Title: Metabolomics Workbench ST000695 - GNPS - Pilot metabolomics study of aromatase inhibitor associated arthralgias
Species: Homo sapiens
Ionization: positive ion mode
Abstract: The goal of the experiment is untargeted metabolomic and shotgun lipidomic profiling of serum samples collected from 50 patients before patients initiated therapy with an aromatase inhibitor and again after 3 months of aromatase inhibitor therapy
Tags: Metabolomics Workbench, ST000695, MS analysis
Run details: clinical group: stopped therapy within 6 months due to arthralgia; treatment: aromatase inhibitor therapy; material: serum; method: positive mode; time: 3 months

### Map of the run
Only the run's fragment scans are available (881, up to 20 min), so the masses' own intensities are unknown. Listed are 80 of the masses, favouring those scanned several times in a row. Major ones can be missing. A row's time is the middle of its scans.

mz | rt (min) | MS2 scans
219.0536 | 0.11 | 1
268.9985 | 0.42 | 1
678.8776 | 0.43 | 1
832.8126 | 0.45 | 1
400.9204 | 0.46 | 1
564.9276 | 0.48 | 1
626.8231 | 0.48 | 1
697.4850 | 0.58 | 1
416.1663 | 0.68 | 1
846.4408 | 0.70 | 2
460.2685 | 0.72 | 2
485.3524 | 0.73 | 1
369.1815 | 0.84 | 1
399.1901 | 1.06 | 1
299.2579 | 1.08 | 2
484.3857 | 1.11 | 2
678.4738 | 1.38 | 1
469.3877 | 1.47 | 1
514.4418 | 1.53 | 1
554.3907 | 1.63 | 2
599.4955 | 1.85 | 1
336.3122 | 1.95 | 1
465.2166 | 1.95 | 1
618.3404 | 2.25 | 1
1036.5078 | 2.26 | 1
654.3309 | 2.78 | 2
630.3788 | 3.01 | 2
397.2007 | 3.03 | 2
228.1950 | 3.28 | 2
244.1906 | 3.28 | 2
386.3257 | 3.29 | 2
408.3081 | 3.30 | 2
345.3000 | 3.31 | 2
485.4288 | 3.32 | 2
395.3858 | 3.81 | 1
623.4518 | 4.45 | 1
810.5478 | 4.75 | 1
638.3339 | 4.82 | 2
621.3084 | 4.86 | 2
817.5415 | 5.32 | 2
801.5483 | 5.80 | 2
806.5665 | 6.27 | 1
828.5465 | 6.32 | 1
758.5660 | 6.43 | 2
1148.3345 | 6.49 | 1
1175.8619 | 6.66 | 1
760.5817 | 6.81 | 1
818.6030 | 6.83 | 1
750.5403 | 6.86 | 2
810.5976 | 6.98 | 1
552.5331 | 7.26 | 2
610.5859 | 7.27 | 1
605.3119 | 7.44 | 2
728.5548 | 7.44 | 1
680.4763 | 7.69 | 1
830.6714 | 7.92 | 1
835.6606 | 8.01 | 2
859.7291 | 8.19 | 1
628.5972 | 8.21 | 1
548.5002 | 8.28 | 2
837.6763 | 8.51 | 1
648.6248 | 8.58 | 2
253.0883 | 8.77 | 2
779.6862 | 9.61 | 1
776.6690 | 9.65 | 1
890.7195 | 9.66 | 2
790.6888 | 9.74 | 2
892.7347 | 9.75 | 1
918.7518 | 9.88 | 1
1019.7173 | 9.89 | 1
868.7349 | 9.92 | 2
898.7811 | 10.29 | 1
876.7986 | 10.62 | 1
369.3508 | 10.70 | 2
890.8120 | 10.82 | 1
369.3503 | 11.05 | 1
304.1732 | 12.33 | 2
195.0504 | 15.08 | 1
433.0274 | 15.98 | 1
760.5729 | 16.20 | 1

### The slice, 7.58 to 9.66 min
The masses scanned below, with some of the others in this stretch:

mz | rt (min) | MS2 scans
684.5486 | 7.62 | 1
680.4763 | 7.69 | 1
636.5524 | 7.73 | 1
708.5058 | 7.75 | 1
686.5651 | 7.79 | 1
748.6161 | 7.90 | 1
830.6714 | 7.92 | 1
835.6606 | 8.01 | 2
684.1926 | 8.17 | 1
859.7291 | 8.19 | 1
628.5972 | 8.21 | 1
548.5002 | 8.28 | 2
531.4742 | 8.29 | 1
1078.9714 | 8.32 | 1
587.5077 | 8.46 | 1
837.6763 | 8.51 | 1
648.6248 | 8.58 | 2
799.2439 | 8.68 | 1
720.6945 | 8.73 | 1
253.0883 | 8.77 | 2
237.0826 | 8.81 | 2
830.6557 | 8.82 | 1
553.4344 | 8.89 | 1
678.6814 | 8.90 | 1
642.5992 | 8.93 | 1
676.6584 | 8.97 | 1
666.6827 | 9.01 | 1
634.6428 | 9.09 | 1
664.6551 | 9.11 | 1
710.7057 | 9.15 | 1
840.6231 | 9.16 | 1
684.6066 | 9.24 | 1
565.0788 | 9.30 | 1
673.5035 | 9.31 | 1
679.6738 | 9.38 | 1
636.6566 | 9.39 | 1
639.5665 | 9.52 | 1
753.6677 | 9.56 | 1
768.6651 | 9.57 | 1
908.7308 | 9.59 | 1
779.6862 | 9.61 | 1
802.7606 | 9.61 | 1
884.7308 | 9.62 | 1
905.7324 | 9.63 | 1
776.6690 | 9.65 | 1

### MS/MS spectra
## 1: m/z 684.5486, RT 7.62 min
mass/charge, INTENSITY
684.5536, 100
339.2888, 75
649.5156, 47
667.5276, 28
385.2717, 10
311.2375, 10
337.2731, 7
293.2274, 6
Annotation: Likely formula C43H70O5 ([M+NH4]+, ion C43H74NO5+). Class: Glycerolipids.
Peak assignments: 684.5536 = precursor; 667.5276 = C43H71O5+ (loss of NH3); 649.5156 = C43H69O4+ (loss of H2O + NH3); 385.2717 = C25H37O3+; 339.2888 = C21H39O3+; 337.2731 = C21H37O3+; 311.2375 = C22H31O+; 293.2274 = C22H29+

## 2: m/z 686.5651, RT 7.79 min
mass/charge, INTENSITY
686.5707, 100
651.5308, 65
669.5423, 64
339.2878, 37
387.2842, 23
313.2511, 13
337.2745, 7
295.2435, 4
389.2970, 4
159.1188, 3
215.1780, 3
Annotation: Likely formula C43H72O5 ([M+NH4]+, ion C43H76NO5+). Class: Glycerolipids.
Peak assignments: 686.5707 = precursor; 669.5423 = C43H73O5+ (loss of NH3); 651.5308 = C43H71O4+ (loss of H2O + NH3); 339.2878 = C21H39O3+; 337.2745 = C21H37O3+; 313.2511 = C22H33O+; 295.2435 = C22H31+

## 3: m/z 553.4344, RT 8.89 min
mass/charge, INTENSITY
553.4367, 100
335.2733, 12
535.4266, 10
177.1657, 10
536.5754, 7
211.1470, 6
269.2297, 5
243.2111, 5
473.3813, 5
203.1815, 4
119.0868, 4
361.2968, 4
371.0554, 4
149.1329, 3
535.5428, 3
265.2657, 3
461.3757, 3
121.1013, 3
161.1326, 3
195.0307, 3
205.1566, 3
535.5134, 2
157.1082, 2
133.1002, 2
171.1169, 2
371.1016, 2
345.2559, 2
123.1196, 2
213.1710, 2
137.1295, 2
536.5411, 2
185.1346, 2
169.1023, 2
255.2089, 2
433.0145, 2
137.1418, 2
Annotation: Best ion formula, uncertain: C40H57O+. A better scan would help confirm this.

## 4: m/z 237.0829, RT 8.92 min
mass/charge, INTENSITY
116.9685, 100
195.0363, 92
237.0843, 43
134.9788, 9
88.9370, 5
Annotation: Likely inorganic or metal-containing ion.

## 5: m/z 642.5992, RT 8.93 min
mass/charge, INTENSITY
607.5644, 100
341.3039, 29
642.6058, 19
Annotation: Best ion formula, uncertain: C39H80NO5+.
Peak assignments: 642.6058 = precursor; 607.5644 = C39H75O4+ (loss of H2O + NH3); 341.3039 = C21H41O3+

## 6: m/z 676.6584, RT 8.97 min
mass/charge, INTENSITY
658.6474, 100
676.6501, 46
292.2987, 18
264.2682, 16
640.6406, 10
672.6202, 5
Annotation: Tentatively the lipid Cer 44:2;O2 (C44H85NO3, [M+H]+).
Peak assignments: 658.6474 = C44H84NO2+ (loss of H2O); 640.6406 = C44H82NO+ (loss of 2 H2O); 292.2987 = C20H38N+; 264.2682 = C18H34N+

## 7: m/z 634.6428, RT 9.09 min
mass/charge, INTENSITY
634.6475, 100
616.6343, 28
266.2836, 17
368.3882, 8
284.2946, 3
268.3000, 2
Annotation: The ion is C42H84NO2+.

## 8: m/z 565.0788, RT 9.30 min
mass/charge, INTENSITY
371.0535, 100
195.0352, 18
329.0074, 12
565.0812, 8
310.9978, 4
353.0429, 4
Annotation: Ranked ion formulas (unconfirmed): C27H22N2O8PS+, score 0.09.

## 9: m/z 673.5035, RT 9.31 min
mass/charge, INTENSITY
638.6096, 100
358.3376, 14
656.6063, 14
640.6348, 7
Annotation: Likely inorganic or metal-containing ion.

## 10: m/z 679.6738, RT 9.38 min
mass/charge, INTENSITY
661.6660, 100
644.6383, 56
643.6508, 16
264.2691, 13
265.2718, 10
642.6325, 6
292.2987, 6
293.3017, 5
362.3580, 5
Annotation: Likely inorganic or metal-containing ion.

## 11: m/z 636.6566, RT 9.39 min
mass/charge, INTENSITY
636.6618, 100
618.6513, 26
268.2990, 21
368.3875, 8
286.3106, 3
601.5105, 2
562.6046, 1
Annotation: [M+H]+ of C42H85NO2; a weak lead is N-[(2S,3R)-3-hydroxyoctadecan-2-yl]tetracosanamide, CCCCCCCCCCCCCCCCCCCCCCCC(=O)NC(C)C(O)CCCCCCCCCCCCCCC or something close to it.
Peak assignments: 636.6618 = precursor; 618.6513 = C42H84NO+ (loss of H2O); 368.3875 = C24H50NO+; 286.3106 = C18H40NO+; 268.2990 = C18H38N+

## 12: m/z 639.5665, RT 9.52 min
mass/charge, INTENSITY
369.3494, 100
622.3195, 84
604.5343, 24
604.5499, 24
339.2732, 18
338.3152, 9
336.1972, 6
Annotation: Best ion formula, uncertain: C43H75O3+. Another ion of the same compound would help confirm this.

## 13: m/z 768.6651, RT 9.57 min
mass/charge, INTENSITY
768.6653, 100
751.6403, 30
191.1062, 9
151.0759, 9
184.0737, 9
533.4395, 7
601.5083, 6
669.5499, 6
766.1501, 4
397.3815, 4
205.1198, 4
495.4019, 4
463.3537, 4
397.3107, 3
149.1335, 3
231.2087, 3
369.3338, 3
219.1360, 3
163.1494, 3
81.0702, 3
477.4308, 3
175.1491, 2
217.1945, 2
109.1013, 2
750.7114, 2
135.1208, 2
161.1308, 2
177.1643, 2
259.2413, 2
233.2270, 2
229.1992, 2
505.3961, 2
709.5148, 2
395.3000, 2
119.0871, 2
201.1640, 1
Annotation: Best ion formula, uncertain: C53H86NO2+. Class: Prenol lipids.
Peak assignments: 768.6653 = precursor; 751.6403 = C53H83O2+ (loss of NH3); 669.5499 = C46H71NO2+•; 533.4395 = C37H57O2+; 495.4019 = C37H51+; 397.3815 = C29H49+; 397.3107 = C27H41O2+; 259.2413 = C19H31+; 233.2270 = C17H29+; 217.1945 = C16H25+; 201.1640 = C15H21+; 191.1062 = C12H15O2+; 177.1643 = C13H21+; 175.1491 = C13H19+; 163.1494 = C12H19+; 151.0759 = C9H11O2+; 149.1335 = C11H17+; 109.1013 = C8H13+; 81.0702 = C6H9+

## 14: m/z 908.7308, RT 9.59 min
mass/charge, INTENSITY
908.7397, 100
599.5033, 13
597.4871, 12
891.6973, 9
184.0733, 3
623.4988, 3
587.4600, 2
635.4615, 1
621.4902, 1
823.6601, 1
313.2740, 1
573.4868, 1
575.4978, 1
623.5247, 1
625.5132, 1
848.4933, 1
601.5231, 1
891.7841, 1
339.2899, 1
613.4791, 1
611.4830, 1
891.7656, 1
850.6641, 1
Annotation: Likely formula C57H94O7 ([M+NH4]+, ion C57H98NO7+). Class: Glycerolipids.
Peak assignments: 908.7397 = precursor; 823.6601 = C56H87O4+; 623.5247 = C38H71O6+; 621.4902 = C41H65O4+; 613.4791 = C39H65O5+; 599.5033 = C39H67O4+; 597.4871 = C39H65O4+; 587.4600 = C36H61NO5+•; 573.4868 = C37H65O4+; 339.2899 = C21H39O3+; 313.2740 = C19H37O3+

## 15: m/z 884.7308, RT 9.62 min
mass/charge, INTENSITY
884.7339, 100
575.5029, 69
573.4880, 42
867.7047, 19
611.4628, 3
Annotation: Best ion formula, uncertain: C55H98NO7+.
Peak assignments: 884.7339 = precursor; 867.7047 = C55H95O7+ (loss of NH3); 575.5029 = C37H67O4+; 573.4880 = C37H65O4+

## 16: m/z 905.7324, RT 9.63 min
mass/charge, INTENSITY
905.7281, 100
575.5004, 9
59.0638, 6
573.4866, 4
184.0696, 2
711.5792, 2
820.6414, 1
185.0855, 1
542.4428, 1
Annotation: Best ion formula, uncertain: C57H97N2O6+. Another ion of the same compound would help confirm this.
Peak assignments: 905.7281 = precursor; 820.6414 = C52H86NO6+ (loss of C5H11N); 711.5792 = C45H77NO5+•; 542.4428 = C31H60NO6+

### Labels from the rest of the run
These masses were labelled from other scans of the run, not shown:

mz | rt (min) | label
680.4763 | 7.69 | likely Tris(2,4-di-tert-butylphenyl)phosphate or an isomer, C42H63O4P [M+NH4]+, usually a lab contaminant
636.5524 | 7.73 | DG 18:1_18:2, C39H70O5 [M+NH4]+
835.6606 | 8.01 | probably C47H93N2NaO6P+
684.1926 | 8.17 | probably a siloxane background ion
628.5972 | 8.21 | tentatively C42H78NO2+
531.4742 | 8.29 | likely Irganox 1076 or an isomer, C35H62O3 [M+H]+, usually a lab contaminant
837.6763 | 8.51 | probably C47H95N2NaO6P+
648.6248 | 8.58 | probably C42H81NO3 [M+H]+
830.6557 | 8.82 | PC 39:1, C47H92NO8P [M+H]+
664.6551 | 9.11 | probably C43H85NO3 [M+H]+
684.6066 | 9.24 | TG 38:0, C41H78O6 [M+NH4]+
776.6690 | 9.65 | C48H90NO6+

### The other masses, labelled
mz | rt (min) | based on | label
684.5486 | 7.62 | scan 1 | probably C43H70O5 [M+NH4]+
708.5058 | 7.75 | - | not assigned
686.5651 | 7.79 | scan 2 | probably C43H72O5 [M+NH4]+
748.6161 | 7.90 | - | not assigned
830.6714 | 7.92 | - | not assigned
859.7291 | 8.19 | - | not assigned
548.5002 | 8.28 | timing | probably [M+NH4]+ of the molecule that gives 531.4742 (likely Irganox 1076 or an isomer), usually a lab contaminant
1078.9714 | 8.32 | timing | probably [2M+NH4]+ of the molecule that gives 531.4742 (likely Irganox 1076 or an isomer), usually a lab contaminant
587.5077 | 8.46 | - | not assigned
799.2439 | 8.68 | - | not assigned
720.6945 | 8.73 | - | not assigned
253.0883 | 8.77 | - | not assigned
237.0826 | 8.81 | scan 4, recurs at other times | probably an inorganic or metal-containing ion (perhaps background, or a peak's tail)
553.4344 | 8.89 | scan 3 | tentatively C40H57O+
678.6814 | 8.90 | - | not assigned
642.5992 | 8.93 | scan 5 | tentatively C39H80NO5+
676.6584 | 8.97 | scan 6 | tentatively Cer 44:2;O2, C44H85NO3 [M+H]+
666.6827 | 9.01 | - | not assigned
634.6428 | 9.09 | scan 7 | probably C42H84NO2+
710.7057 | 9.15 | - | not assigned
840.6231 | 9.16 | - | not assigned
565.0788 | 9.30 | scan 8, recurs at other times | not assigned (perhaps background, or a peak's tail)
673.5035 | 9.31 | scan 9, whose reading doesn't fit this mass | not assigned
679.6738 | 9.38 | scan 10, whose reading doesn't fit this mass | not assigned
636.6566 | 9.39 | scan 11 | tentatively N-[(2S,3R)-3-hydroxyoctadecan-2-yl]tetracosanamide or an isomer, C42H85NO2 [M+H]+
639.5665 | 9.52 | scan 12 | tentatively C43H75O3+
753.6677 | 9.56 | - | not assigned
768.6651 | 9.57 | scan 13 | tentatively C53H86NO2+
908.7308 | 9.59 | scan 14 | probably C57H94O7 [M+NH4]+
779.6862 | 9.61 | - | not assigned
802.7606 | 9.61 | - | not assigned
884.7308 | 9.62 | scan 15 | tentatively C55H98NO7+
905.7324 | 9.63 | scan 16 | tentatively C57H97N2O6+

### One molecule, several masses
- At 8.29 min, 3 masses probably come from one molecule, likely Irganox 1076 or an isomer (C35H62O3), usually a lab contaminant: 531.4742 [M+H]+, 548.5002 [M+NH4]+ and 1078.9714 [2M+NH4]+.